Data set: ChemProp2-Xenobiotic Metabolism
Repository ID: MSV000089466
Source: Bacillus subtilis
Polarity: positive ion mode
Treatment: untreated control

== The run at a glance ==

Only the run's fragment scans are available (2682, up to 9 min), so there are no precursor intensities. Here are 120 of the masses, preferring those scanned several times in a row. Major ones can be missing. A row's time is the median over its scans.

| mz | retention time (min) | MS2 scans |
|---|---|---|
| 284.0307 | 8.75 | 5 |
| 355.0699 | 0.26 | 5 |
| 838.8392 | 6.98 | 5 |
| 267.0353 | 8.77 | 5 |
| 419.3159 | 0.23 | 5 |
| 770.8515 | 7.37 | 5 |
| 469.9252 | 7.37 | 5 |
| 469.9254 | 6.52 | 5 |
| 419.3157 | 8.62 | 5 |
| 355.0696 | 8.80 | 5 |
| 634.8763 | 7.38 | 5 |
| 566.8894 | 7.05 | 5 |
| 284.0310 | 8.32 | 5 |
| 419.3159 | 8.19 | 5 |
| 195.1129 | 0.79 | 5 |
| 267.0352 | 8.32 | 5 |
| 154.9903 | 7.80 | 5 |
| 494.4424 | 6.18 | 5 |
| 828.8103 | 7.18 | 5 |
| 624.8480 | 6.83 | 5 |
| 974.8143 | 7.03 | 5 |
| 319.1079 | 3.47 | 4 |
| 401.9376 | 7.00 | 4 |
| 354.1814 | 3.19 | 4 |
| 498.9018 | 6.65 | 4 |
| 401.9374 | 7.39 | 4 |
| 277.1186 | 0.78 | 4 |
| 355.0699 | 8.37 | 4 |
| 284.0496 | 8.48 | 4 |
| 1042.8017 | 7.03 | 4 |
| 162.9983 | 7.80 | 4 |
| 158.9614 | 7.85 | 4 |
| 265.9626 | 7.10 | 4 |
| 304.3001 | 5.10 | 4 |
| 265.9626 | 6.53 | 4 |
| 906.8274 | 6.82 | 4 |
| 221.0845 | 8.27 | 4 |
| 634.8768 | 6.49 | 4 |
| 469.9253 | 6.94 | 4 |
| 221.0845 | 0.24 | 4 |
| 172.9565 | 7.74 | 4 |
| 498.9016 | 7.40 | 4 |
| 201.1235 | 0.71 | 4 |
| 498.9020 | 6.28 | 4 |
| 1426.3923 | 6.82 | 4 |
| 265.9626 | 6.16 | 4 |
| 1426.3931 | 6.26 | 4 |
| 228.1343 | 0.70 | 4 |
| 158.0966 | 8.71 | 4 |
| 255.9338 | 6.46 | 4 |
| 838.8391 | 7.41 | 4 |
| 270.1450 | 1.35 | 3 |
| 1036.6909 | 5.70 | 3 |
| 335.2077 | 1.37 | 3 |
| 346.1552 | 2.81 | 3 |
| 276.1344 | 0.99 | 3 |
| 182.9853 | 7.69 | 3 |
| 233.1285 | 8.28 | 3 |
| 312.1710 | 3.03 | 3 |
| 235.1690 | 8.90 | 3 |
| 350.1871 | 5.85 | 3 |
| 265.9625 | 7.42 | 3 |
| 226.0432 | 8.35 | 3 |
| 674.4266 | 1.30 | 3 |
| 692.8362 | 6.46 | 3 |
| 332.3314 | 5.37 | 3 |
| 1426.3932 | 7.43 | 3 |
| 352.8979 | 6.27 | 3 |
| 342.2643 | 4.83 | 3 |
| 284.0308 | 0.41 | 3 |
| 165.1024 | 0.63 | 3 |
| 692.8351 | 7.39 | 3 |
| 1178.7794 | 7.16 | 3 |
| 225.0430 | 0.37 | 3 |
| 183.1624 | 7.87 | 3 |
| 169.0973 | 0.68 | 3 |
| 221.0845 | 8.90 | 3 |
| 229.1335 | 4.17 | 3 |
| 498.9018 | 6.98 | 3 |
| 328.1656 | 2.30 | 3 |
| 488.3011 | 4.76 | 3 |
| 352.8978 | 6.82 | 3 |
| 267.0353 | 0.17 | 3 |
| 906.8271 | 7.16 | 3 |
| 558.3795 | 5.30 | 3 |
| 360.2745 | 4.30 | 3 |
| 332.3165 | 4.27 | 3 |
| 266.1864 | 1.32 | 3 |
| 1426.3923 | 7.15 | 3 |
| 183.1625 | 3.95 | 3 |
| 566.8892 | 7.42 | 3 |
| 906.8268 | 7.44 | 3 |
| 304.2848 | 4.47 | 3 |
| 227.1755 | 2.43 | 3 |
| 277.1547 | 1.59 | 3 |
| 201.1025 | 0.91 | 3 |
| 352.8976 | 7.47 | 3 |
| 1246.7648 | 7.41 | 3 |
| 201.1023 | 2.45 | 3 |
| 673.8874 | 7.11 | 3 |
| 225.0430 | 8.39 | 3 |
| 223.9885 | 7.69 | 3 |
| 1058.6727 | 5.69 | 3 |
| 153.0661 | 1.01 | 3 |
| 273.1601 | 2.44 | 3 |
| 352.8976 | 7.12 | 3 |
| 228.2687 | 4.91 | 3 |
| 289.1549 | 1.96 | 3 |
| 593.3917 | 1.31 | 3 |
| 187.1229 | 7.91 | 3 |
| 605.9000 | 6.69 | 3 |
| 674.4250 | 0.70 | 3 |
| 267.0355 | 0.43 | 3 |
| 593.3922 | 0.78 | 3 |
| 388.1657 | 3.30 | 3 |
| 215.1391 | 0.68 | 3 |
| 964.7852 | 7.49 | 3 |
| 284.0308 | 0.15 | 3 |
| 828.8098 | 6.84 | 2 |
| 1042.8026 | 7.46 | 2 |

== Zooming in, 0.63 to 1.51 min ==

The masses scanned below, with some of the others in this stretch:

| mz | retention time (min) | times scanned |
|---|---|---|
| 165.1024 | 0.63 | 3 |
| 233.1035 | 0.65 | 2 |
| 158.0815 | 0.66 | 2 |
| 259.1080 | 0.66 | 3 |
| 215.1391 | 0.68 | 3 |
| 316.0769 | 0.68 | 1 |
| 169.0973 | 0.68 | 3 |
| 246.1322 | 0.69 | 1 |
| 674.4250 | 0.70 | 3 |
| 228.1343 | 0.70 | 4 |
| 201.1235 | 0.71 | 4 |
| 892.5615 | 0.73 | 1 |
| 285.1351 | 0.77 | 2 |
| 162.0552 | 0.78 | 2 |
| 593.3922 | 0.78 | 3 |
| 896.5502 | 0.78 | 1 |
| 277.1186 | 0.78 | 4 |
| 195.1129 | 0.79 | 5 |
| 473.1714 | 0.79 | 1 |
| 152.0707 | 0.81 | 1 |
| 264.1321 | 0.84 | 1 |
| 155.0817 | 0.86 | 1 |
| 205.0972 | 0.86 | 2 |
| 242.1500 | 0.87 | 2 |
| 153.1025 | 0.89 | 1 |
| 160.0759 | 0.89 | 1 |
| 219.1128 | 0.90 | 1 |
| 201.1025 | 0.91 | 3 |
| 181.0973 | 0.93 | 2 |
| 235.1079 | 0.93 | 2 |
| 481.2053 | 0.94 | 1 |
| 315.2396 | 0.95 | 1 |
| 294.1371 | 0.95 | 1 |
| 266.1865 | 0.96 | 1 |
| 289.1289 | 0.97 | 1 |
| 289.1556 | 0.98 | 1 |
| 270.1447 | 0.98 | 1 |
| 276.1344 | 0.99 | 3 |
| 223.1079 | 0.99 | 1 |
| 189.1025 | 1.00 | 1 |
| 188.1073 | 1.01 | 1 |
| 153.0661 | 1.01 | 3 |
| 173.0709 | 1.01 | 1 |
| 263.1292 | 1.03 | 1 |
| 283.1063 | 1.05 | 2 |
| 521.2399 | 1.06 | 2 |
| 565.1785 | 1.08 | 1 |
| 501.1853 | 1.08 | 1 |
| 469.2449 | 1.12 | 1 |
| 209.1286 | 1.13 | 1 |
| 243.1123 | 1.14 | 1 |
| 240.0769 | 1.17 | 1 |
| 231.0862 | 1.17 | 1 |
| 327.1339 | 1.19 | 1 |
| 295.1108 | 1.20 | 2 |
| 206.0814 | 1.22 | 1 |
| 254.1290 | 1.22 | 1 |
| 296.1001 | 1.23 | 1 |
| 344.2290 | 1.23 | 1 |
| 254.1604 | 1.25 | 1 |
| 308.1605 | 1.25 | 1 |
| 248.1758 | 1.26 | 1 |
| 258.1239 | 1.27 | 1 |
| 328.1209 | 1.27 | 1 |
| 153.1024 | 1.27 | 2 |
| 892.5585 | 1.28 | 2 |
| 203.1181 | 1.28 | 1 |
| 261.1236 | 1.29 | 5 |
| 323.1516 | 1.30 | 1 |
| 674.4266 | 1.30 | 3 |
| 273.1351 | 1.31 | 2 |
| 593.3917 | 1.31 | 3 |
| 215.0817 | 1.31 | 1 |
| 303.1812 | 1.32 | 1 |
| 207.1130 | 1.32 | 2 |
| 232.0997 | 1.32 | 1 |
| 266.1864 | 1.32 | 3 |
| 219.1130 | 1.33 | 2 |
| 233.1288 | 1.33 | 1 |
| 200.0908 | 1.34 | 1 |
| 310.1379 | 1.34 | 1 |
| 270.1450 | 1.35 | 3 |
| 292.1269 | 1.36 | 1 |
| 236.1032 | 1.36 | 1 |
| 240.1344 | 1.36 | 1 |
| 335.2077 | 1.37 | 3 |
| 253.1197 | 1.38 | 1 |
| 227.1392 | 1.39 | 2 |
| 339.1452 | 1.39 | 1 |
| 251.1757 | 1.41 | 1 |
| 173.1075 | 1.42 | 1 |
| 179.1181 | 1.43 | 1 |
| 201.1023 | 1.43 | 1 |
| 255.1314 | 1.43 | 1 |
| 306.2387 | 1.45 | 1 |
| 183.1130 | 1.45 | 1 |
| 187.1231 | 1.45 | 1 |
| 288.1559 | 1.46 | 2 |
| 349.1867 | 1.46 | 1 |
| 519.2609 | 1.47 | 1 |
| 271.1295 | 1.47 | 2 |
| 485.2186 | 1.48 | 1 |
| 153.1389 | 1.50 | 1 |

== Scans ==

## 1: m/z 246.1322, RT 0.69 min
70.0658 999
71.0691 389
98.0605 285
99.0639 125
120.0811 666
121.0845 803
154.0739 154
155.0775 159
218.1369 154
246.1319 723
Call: Ion formula C14H17N2O2+; adduct and structure open. What was isolated is the M+1 isotope of that ion. (p = 0.95)

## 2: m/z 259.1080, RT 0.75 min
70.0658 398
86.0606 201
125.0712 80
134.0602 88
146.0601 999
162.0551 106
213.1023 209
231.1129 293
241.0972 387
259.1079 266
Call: C14H15N2O3+; most likely C14H14N2O3 as [M+H]+. No structure assigned. (p = 0.81).
Fragment ions: 259.1079: precursor; 241.0972: C14H13N2O2+; 231.1129: C13H15N2O2+; 213.1023: C13H13N2O+; 162.0551: C9H8NO2+; 146.0601: C9H8NO+; 134.0602: C8H8NO+; 125.0712: C6H9N2O+; 86.0606: C4H8NO+; 70.0658: C4H8N+
Candidates for C14H14N2O3 [M+H]+, with the chance of each: O=C1NC(=Cc2ccc(O)cc2)C(=O)N2CCCC12 (in silico) (13%); O=C1C(=Cc2ccccc2)NC(=O)C2(O)CCCN12 (3%); not listed (84%)

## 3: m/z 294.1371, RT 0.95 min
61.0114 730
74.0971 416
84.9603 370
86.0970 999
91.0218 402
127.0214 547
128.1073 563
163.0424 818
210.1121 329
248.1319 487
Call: C12H24NO5S+; most likely C12H23NO5S as [M+H]+. No structure assigned. (p = 0.88). Class: Carboxylic acids and derivatives.
Fragment ions: 248.1319: C11H22NO3S+; 210.1121: C11H16NO3+; 163.0424: C6H11O3S+; 128.1073: C7H14NO+; 127.0214: C6H7OS+; 91.0218: C3H7OS+; 86.0970: C5H12N+; 74.0971: C4H12N+; 61.0114: C2H5S+

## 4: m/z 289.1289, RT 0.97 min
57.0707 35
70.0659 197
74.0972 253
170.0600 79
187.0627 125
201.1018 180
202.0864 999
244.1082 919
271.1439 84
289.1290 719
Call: Tentative composition C14H17N4O3+. (p = 0.51).
Fragment ions: 289.1290: precursor; 244.1082: C13H14N3O2+; 202.0864: C12H12NO2+; 201.1018: C12H13N2O+; 187.0627: C9H7N4O+; 170.0600: C11H8NO+; 74.0972: C4H12N+; 70.0659: C4H8N+

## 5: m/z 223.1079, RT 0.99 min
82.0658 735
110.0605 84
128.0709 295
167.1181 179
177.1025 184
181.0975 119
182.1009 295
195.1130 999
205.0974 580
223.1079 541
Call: C11H15N2O3+; most likely C11H14N2O3 as [M+H]+. No structure assigned. (p = 0.83).
Fragment ions: 223.1079: precursor; 205.0974: C11H13N2O2+; 195.1130: C10H15N2O2+; 181.0975: C9H13N2O2+; 177.1025: C10H13N2O+; 167.1181: C9H15N2O+; 128.0709: C6H10NO2+; 110.0605: C6H8NO+; 82.0658: C5H8N+

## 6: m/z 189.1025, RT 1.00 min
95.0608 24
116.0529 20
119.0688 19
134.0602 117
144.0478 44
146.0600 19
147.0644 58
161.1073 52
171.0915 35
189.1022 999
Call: Ion formula C11H13N2O+; adduct and structure open. (p = 0.99).
Fragment ions: 171.0915: C11H11N2+; 161.1073: C10H13N2+; 146.0600: C9H8NO+; 134.0602: C8H8NO+; 95.0608: C5H7N2+

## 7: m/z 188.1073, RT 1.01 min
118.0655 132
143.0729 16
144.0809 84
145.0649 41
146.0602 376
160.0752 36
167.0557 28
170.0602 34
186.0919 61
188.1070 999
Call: Ion formula C12H14NO+; adduct and structure open. (p = 0.99).
Fragment ions: 188.1070: precursor; 160.0752: C10H10NO+; 146.0602: C9H8NO+; 145.0649: C10H9O+; 144.0809: C10H10N+; 118.0655: C8H8N+

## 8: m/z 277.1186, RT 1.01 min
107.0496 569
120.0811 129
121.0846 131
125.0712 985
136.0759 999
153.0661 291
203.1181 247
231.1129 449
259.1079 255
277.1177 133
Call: C14H17N2O4+; most likely C14H16N2O4 as [M+H]+. No structure assigned. (p = 0.99).
Fragment ions: 277.1177: precursor; 259.1079: C14H15N2O3+; 231.1129: C13H15N2O2+; 203.1181: C12H15N2O+; 153.0661: C7H9N2O2+; 136.0759: C8H10NO+; 125.0712: C6H9N2O+; 120.0811: C8H10N+; 107.0496: C7H7O+

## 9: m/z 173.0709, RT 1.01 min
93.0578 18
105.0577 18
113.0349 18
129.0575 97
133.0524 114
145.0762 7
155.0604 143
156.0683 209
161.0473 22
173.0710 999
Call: C10H9N2O+; most likely C10H8N2O as [M+H]+. No structure assigned. (p = 0.86).
Fragment ions: 173.0710: precursor; 156.0683: C10H8N2+•; 155.0604: C10H7N2+; 133.0524: C8H7NO+•; 129.0575: C9H7N+•
Candidates for C10H8N2O [M+H]+, with the chance of each: 4-quinolylaldoxime, ON=Cc1ccnc2ccccc12 (18%); 1-oxido-2-phenylpyrazin-1-ium, [O-][n+]1ccncc1-c1ccccc1 (18%); 1-oxido-3-phenylpyrazin-1-ium, [O-][n+]1ccnc(-c2ccccc2)c1 (3%); not listed (61%)

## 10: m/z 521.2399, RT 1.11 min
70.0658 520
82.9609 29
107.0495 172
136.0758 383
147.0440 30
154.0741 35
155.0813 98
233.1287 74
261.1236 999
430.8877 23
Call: Ion formula C28H33N4O6+; adduct and structure open. (p = 1.00).
Fragment ions: 261.1236: C14H17N2O3+; 233.1287: C13H17N2O2+; 155.0813: C7H11N2O2+; 136.0758: C8H10NO+; 107.0495: C7H7O+; 70.0658: C4H8N+

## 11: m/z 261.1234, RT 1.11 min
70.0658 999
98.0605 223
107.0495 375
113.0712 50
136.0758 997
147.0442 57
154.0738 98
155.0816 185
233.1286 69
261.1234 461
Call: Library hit: cyclo(tyrosyl-prolyl); C14H16N2O3; [M+H]+; O=C1C(Cc2ccc(O)cc2)N=C(O)C2CCCN12.
Fragment ions: 261.1234: precursor; 233.1286: C13H17N2O2+; 155.0816: C7H11N2O2+ (piece *C1N=C(O)C2CCCN2C1=O); 147.0442: C9H7O2+; 136.0758: C8H10NO+ tyrosine immonium; 113.0712: C5H9N2O+; 107.0495: C7H7O+ hydroxybenzyl; 98.0605: C5H8NO+; 70.0658: C4H8N+ pyrrolinium (proline/pyrrolidine immonium)

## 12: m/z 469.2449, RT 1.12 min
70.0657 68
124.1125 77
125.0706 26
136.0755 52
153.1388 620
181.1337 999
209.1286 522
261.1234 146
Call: Fragments with one fitting formula: 153.1388 C9H17N2+, 124.1125 C8H14N+, 70.0657 C4H8N+. Candidate ion formulas, none certain: C25H33N4O5+, score 0.35.

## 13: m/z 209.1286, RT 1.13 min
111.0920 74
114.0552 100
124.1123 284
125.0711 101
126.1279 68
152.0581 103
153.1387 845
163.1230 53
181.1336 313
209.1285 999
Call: Ion formula C11H17N2O2+; adduct and structure open. (p = 0.94).
Fragment ions: 209.1285: precursor; 181.1336: C10H17N2O+; 163.1230: C10H15N2+; 153.1387: C9H17N2+; 152.0581: C7H8N2O2+•; 126.1279: C8H16N+; 125.0711: C6H9N2O+; 124.1123: C8H14N+; 114.0552: C5H8NO2+; 111.0920: C6H11N2+

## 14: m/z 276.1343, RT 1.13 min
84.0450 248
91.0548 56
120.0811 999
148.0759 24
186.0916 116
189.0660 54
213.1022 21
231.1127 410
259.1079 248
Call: Ion formula C14H18N3O3+; adduct and structure open. (p = 1.00). Class: Carboxylic acids and derivatives.
Fragment ions: 259.1079: C14H15N2O3+; 231.1127: C13H15N2O2+; 189.0660: C10H9N2O2+; 186.0916: C12H12NO+; 120.0811: C8H10N+; 91.0548: C7H7+; 84.0450: C4H6NO+

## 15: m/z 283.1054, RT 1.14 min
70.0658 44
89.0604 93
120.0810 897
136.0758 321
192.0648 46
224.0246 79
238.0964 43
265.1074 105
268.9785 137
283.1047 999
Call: [M+Na]+ of C14H16N2O3: cyclo(tyrosyl-prolyl), O=C1NC(Cc2ccc(O)cc2)C(=O)N2CCCC12, or an isomer much like it. Another ion of the same compound would help confirm this. (p = 0.93).
Fragment ions: 283.1047: precursor; 136.0758: C8H10NO+; 120.0810: C8H10N+; 70.0658: C4H8N+

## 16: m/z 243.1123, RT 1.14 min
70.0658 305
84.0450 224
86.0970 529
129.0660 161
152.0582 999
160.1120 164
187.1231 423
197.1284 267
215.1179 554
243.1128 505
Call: Ion formula C14H15N2O2+; adduct and structure open. (p = 0.99).
Fragment ions: 243.1128: precursor; 215.1179: C13H15N2O+; 187.1231: C12H15N2+; 160.1120: C11H14N+; 152.0582: C7H8N2O2+•; 129.0660: C5H9N2O2+; 84.0450: C4H6NO+; 70.0658: C4H8N+
Candidates, with the chance of each: cyclo(6,7-en-Pro-Phe), O=C1NC(Cc2ccccc2)C(=O)N2CCC=C12 as [M+H]+ (16%); cyclo(-L-Phe-D-6-Hyp), O=C1C(Cc2ccccc2)N=C(O)C2(O)CCCN12 as [M+H-H2O]+ (5%); not listed (79%)

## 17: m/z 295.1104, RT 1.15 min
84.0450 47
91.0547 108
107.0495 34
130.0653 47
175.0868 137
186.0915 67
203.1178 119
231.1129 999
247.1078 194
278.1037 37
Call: C14H19N2O3S+; most likely C14H18N2O3S as [M+H]+. No structure assigned. (p = 0.95).
Fragment ions: 247.1078: C13H15N2O3+; 231.1129: C13H15N2O2+; 203.1178: C12H15N2O+; 186.0915: C12H12NO+; 175.0868: C10H11N2O+; 130.0653: C9H8N+; 91.0547: C7H7+; 84.0450: C4H6NO+

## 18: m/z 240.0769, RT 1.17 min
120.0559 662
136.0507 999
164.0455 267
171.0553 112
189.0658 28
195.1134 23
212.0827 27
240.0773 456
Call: C13H10N3O2+; most likely C13H9N3O2 as [M+H]+. No structure assigned. (p = 0.98).
Fragment ions: 240.0773: precursor; 171.0553: C10H7N2O+; 164.0455: C7H6N3O2+; 136.0507: C6H6N3O+; 120.0559: C6H6N3+

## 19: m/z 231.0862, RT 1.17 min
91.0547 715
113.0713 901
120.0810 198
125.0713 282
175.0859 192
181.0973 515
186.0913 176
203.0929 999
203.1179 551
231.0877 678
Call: Fragments with one fitting formula: 125.0713 C6H9N2O+, 120.0810 C8H10N+, 113.0713 C5H9N2O+, 91.0547 C7H7+. Possible markers: 120.0810 (phenylalanine immonium), 91.0547 (benzyl or tropylium).

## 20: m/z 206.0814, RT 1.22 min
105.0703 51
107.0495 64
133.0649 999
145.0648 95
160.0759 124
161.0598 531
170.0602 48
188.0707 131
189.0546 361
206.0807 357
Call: Ion formula C11H12NO3+; adduct and structure open. (p = 1.00).
Fragment ions: 206.0807: precursor; 189.0546: C11H9O3+; 188.0707: C11H10NO2+; 170.0602: C11H8NO+; 161.0598: C10H9O2+; 160.0759: C10H10NO+; 145.0648: C10H9O+; 133.0649: C9H9O+; 107.0495: C7H7O+; 105.0703: C8H9+

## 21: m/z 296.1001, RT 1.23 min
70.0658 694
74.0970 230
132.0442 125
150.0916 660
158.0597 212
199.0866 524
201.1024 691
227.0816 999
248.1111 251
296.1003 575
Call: Fragments with one fitting formula: 150.0916 C9H12NO+, 74.0970 C4H12N+.

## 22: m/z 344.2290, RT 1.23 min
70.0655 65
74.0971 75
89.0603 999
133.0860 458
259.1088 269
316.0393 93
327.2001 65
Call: Best structure, with high confidence: heptaethylene glycol, OCCOCCOCCOCCOCCOCCOCCO (C14H30O8, [M+NH4]+). (p = 0.91).
Fragment ions: 133.0860: C6H13O3+ (piece *CCOCCOCCO); 89.0603: C4H9O2+ (piece *CCOCCO)
Candidates for C14H30O8 [M+NH4]+, with the chance of each: heptaethylene glycol, OCCOCCOCCOCCOCCOCCOCCO (91%); not listed (9%)

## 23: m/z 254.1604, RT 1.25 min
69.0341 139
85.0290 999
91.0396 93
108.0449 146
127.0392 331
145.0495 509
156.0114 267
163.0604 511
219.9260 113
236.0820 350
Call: C10H24NO6+; most likely C10H20O6 as [M+NH4]+. No structure assigned.

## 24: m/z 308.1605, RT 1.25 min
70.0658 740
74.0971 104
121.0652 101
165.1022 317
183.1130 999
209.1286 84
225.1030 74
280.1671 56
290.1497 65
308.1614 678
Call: C15H22N3O4+; most likely C15H21N3O4 as [M+H]+. No structure assigned. (p = 0.74).
Fragment ions: 308.1614: precursor; 290.1497: C15H20N3O3+; 280.1671: C14H22N3O3+; 225.1030: C14H13N2O+; 209.1286: C11H17N2O2+; 183.1130: C9H15N2O2+; 165.1022: C9H13N2O+; 121.0652: C8H9O+; 74.0971: C4H12N+; 70.0658: C4H8N+

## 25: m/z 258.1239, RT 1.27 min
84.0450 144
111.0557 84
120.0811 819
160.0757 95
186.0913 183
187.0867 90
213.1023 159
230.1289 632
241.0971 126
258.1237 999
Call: Ion formula C14H16N3O2+; adduct and structure open. (p = 0.99).
Fragment ions: 258.1237: precursor; 241.0971: C14H13N2O2+; 230.1289: C13H16N3O+; 213.1023: C13H13N2O+; 187.0867: C11H11N2O+; 186.0913: C12H12NO+; 160.0757: C10H10NO+; 120.0811: C8H10N+; 111.0557: C5H7N2O+; 84.0450: C4H6NO+

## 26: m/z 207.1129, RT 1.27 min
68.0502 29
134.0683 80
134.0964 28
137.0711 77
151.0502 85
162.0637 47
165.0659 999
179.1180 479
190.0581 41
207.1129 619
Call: Ion formula C11H15N2O2+; adduct and structure open. (p = 0.99).
Fragment ions: 207.1129: precursor; 179.1180: C10H15N2O+; 165.0659: C8H9N2O2+; 151.0502: C7H7N2O2+; 137.0711: C7H9N2O+

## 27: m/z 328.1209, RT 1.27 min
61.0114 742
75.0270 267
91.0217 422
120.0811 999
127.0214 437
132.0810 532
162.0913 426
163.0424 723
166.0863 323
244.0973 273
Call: C15H22NO5S+; most likely C15H21NO5S as [M+H]+. No structure assigned. (p = 0.93).
Fragment ions: 244.0973: C14H14NO3+; 166.0863: C9H12NO2+; 163.0424: C6H11O3S+; 162.0913: C10H12NO+; 132.0810: C9H10N+; 127.0214: C6H7OS+; 120.0811: C8H10N+; 91.0217: C3H7OS+; 75.0270: C3H7S+; 61.0114: C2H5S+

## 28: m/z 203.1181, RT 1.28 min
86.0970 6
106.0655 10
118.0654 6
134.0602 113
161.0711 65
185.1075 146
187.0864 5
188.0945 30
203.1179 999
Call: Ion formula C12H15N2O+; adduct and structure open. (p = 0.99).
Fragment ions: 203.1179: precursor; 188.0945: C11H12N2O+•; 185.1075: C12H13N2+; 161.0711: C9H9N2O+; 134.0602: C8H8NO+; 106.0655: C7H8N+

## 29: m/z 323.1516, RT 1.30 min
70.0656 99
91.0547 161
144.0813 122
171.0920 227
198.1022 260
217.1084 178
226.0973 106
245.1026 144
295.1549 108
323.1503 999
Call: Tentative composition C18H19N4O2+. (p = 0.78).
Fragment ions: 323.1503: precursor; 226.0973: C13H12N3O+; 217.1084: C11H13N4O+; 198.1022: C12H12N3+; 171.0920: C11H11N2+; 144.0813: C10H10N+; 91.0547: C7H7+; 70.0656: C4H8N+

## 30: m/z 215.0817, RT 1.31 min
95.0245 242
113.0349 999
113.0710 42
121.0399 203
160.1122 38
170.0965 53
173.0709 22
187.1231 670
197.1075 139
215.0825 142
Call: C12H11N2O2+; most likely C12H10N2O2 as [M+H]+. No structure assigned. (p = 0.91).
Fragment ions: 215.0825: precursor; 121.0399: C6H5N2O+; 113.0349: C4H5N2O2+; 95.0245: C4H3N2O+
Candidates for C12H10N2O2 [M+H]+, with the chance of each: O=C(C=Cc1ccc(O)cc1)c1cnc[nH]1 (in silico) (16%); not listed (84%)

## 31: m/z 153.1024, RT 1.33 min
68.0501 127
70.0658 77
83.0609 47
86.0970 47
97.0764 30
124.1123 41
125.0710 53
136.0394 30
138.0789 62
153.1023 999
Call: C8H13N2O+; most likely C8H12N2O as [M+H]+. No structure assigned. (p = 0.77).
Fragment ions: 153.1023: precursor; 138.0789: C7H10N2O+•; 125.0710: C6H9N2O+; 97.0764: C5H9N2+; 86.0970: C5H12N+; 83.0609: C4H7N2+; 70.0658: C4H8N+; 68.0501: C4H6N+

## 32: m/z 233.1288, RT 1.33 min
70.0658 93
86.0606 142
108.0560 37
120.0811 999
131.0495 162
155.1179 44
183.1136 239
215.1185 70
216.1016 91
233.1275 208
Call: C13H17N2O2+; most likely C13H16N2O2 as [M+H]+. No structure assigned. (p = 0.83).
Fragment ions: 233.1275: precursor; 216.1016: C13H14NO2+; 215.1185: C13H15N2O+; 183.1136: C9H15N2O2+; 131.0495: C9H7O+; 120.0811: C8H10N+; 86.0606: C4H8NO+; 70.0658: C4H8N+
Candidates for C13H16N2O2 [M+H]+, with the chance of each: NC(Cc1ccccc1)C(=O)N1CCCC1=O (in silico) (9%); 3-benzyl-1,6-dimethylpiperazine-2,5-dione, CC1C(=O)NC(Cc2ccccc2)C(=O)N1C (4%); not listed (87%)

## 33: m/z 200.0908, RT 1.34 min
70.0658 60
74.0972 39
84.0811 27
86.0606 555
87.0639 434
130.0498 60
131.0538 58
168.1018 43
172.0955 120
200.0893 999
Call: Neutral losses: CO to 172.0955. Fragments with one fitting formula: 130.0498 C5H8NO3+, 86.0606 C4H8NO+.

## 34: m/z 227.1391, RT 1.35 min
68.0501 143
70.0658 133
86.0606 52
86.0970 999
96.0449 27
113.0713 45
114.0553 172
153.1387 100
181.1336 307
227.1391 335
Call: C11H19N2O3+; most likely C11H18N2O3 as [M+H]+. No structure assigned. (p = 0.93). Class: Carboxylic acids and derivatives.
Fragment ions: 227.1391: precursor; 181.1336: C10H17N2O+; 153.1387: C9H17N2+; 114.0553: C5H8NO2+; 113.0713: C5H9N2O+; 86.0970: C5H12N+; 86.0606: C4H8NO+; 70.0658: C4H8N+; 68.0501: C4H6N+
Candidates for C11H18N2O3 [M+H]+, with the chance of each: CC(C)CC1NC(=O)C2C(O)CCN2C1=O (7%); CCC(C)C1NC(=O)C2C(O)CCN2C1=O (6%); CC(C)CC1N=C(O)C2CCC(O)N2C1=O (5%); Staphyloamide A, CCC(C)C1NC(=O)C2(O)CCCN2C1=O (4%); not listed (78%)

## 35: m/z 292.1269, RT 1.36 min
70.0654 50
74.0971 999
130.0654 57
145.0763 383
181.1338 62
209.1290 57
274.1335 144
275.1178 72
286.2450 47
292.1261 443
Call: Tentative composition C12H19N3NaO4+. Another ion of the same compound would help confirm this. (p = 0.63).
Fragment ions: 292.1261: precursor; 209.1290: C11H17N2O2+; 181.1338: C10H17N2O+; 145.0763: C9H9N2+; 130.0654: C9H8N+; 74.0971: C4H12N+; 70.0654: C4H8N+

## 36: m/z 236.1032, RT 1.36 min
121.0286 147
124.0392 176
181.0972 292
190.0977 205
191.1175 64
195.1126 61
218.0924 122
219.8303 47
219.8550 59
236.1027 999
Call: Tentative composition C11H14N3O3+. (p = 0.79).
Fragment ions: 236.1027: precursor; 218.0924: C11H12N3O2+; 190.0977: C10H12N3O+; 181.0972: C9H13N2O2+; 124.0392: C6H6NO2+; 121.0286: C7H5O2+

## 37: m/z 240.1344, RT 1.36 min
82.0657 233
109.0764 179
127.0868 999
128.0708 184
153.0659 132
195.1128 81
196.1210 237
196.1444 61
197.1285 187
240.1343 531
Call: Tentative composition C11H18N3O3+. (p = 0.64).
Fragment ions: 240.1343: precursor; 197.1285: C10H17N2O2+; 196.1444: C10H18N3O+; 196.1210: C10H16N2O2+•; 195.1128: C10H15N2O2+; 153.0659: C7H9N2O2+; 128.0708: C6H10NO2+; 127.0868: C6H11N2O+; 109.0764: C6H9N2+; 82.0657: C5H8N+

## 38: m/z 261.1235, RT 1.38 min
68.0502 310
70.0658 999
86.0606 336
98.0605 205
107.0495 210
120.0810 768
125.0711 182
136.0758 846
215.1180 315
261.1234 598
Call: C14H17N2O3+; most likely C14H16N2O3 as [M+H]+. No structure assigned. (p = 0.91).
Fragment ions: 261.1234: precursor; 215.1180: C13H15N2O+; 136.0758: C8H10NO+; 125.0711: C6H9N2O+; 120.0810: C8H10N+; 107.0495: C7H7O+; 98.0605: C5H8NO+; 86.0606: C4H8NO+; 70.0658: C4H8N+; 68.0502: C4H6N+

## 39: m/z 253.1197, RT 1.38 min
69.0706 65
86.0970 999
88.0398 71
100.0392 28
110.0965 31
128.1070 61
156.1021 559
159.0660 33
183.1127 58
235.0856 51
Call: Ion formula C12H17N2O4+; adduct and structure open. (p = 0.98).
Fragment ions: 183.1127: C9H15N2O2+; 156.1021: C8H14NO2+; 128.1070: C7H14NO+; 88.0398: C3H6NO2+; 86.0970: C5H12N+; 69.0706: C5H9+

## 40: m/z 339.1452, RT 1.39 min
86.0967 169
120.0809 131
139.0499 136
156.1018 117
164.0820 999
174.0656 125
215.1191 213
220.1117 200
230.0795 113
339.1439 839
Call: Fragments with one fitting formula: 120.0809 C8H10N+, 86.0967 C5H12N+. Possible markers: 86.0967 (leucine or isoleucine immonium). Candidate ion formulas, none certain: C18H19N4O3+, score 0.18.

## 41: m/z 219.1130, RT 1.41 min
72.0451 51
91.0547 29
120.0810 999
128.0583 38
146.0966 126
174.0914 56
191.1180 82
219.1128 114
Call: Ion formula C12H15N2O2+; adduct and structure open. (p = 1.00).
Fragment ions: 219.1128: precursor; 191.1180: C11H15N2O+; 174.0914: C11H12NO+; 146.0966: C10H12N+; 120.0810: C8H10N+; 72.0451: C3H6NO+
Candidates for C12H14N2O2 [M+H]+, with the chance of each: Cyclo(L-Phe-Ala), CC1NC(=O)C(Cc2ccccc2)NC1=O (46%); not listed (54%)

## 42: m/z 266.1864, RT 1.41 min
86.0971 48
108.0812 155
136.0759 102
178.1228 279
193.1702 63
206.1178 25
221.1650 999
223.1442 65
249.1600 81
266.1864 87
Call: Tentative composition C14H24N3O2+. (p = 0.82).
Fragment ions: 266.1864: precursor; 249.1600: C14H21N2O2+; 223.1442: C12H19N2O2+; 221.1650: C13H21N2O+; 193.1702: C12H21N2+; 178.1228: C11H16NO+; 136.0759: C8H10NO+; 108.0812: C7H10N+; 86.0971: C5H12N+

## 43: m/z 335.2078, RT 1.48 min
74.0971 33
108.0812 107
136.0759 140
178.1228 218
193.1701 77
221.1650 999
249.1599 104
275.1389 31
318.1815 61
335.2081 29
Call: Tentative composition C17H27N4O3+. (p = 0.76).
Fragment ions: 335.2081: precursor; 318.1815: C17H24N3O3+; 249.1599: C14H21N2O2+; 221.1650: C13H21N2O+; 193.1701: C12H21N2+; 178.1228: C11H16NO+; 136.0759: C8H10NO+; 108.0812: C7H10N+

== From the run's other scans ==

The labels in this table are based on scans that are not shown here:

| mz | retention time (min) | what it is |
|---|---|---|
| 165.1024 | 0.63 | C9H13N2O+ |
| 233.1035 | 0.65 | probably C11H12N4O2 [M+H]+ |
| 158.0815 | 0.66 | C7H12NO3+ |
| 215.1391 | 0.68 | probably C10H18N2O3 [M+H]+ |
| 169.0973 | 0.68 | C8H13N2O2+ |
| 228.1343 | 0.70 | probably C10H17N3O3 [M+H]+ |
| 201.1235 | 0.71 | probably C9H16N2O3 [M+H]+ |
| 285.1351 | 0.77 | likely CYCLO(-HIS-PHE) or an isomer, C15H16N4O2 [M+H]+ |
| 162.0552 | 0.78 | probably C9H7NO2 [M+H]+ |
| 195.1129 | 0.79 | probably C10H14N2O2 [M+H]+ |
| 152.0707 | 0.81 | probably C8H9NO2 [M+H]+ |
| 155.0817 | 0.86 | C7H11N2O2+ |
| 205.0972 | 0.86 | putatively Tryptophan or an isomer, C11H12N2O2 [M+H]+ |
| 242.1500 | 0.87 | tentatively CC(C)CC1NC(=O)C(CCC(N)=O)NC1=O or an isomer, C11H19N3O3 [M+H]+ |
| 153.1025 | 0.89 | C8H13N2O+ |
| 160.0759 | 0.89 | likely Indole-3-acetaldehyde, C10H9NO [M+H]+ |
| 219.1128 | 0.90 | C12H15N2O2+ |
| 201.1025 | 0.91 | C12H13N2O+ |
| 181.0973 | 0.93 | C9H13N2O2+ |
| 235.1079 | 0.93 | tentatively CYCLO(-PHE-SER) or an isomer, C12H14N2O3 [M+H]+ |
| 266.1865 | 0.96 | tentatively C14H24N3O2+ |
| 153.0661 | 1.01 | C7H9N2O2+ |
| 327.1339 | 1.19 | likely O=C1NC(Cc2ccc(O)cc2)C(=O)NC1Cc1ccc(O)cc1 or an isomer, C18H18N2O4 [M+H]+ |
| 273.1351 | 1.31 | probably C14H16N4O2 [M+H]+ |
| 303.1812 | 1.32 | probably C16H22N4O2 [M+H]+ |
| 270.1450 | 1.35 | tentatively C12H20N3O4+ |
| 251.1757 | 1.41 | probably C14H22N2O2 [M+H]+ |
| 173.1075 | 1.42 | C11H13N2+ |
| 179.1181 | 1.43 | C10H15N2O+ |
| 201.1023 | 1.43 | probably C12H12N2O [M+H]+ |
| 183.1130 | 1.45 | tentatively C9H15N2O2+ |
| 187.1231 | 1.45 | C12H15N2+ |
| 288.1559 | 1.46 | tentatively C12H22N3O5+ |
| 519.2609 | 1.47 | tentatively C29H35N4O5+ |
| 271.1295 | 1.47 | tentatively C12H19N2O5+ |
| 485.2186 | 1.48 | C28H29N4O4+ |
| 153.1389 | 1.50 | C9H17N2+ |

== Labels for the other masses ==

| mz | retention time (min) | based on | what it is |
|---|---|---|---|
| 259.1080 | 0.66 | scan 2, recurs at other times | probably C14H14N2O3 [M+H]+ (perhaps background, or a peak's tail) |
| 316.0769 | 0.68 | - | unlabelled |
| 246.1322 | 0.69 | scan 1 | perhaps an isotope peak of C14H17N2O2+ |
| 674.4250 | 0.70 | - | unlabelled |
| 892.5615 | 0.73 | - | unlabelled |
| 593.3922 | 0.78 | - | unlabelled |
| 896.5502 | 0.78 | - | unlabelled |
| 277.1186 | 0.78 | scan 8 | probably C14H16N2O4 [M+H]+ |
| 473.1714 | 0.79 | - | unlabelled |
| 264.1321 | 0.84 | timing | probably [M+Na]+ of the molecule that gives 242.1500 (tentatively CC(C)CC1NC(=O)C(CCC(N)=O)NC1=O or an isomer) |
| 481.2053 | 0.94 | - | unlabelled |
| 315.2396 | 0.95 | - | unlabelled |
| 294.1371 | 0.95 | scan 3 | probably C12H23NO5S [M+H]+ |
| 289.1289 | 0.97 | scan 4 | tentatively C14H17N4O3+ |
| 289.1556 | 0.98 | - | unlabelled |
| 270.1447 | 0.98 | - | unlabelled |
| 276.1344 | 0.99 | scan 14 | C14H18N3O3+ |
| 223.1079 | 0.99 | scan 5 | probably C11H14N2O3 [M+H]+ |
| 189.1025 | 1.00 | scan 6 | C11H13N2O+ |
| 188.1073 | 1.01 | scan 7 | C12H14NO+ |
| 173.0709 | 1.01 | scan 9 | probably C10H8N2O [M+H]+ |
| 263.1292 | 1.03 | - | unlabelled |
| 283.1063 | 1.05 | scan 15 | likely cyclo(tyrosyl-prolyl) or an isomer, C14H16N2O3 [M+Na]+ |
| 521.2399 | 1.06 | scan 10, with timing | probably [2M+H]+ of the molecule that gives 283.1063 (likely cyclo(tyrosyl-prolyl) or an isomer) |
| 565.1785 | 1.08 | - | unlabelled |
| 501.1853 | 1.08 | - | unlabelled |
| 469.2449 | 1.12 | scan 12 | unlabelled |
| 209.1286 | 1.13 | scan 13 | C11H17N2O2+ |
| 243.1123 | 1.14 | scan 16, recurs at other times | C14H15N2O2+ (perhaps background, or a peak's tail) |
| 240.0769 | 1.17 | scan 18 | probably C13H9N3O2 [M+H]+ |
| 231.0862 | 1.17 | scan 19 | unlabelled |
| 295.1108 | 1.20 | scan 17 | probably C14H18N2O3S [M+H]+ |
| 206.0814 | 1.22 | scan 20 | C11H12NO3+ |
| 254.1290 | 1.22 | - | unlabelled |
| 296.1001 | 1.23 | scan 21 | unlabelled |
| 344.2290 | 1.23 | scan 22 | heptaethylene glycol, C14H30O8 [M+NH4]+, usually a lab contaminant |
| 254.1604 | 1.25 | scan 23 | probably C10H20O6 [M+NH4]+ |
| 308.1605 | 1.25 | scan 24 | probably C15H21N3O4 [M+H]+ |
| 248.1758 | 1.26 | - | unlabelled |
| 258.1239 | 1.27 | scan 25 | C14H16N3O2+ |
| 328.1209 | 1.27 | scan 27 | probably C15H21NO5S [M+H]+ |
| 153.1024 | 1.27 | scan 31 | probably C8H12N2O [M+H]+ |
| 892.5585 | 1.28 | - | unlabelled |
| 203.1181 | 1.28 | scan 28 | C12H15N2O+ |
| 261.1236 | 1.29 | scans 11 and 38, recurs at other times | putatively cyclo(tyrosyl-prolyl), C14H16N2O3 [M+H]+ (perhaps background, or a peak's tail) |
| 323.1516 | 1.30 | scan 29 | tentatively C18H19N4O2+ |
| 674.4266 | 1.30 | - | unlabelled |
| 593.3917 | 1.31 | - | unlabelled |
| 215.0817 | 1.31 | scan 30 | probably C12H10N2O2 [M+H]+ |
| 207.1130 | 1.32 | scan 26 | C11H15N2O2+ |
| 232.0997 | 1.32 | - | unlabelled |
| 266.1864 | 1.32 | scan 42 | tentatively C14H24N3O2+ |
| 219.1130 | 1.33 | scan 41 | C12H15N2O2+ |
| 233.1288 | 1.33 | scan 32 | probably C13H16N2O2 [M+H]+ |
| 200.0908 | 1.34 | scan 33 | unlabelled |
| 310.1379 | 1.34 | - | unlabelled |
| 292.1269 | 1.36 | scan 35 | tentatively C12H19N3NaO4+ |
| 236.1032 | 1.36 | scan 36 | tentatively C11H14N3O3+ |
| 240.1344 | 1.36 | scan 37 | tentatively C11H18N3O3+ |
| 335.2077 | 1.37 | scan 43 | tentatively C17H27N4O3+ |
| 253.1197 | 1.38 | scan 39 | C12H17N2O4+ |
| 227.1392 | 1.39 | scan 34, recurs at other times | probably C11H18N2O3 [M+H]+ (perhaps background, or a peak's tail) |
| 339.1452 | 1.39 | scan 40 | unlabelled |
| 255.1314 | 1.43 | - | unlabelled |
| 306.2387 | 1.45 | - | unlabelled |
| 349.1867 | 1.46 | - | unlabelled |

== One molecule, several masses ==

- At 0.87 min, 2 masses probably come from one molecule, tentatively CC(C)CC1NC(=O)C(CCC(N)=O)NC1=O or an isomer (C11H19N3O3): 242.1500 [M+H]+ and 264.1321 [M+Na]+.
- At 1.05 min, 2 masses probably come from one molecule, likely cyclo(tyrosyl-prolyl) or an isomer (C14H16N2O3): 283.1063 [M+Na]+ and 521.2399 [2M+H]+.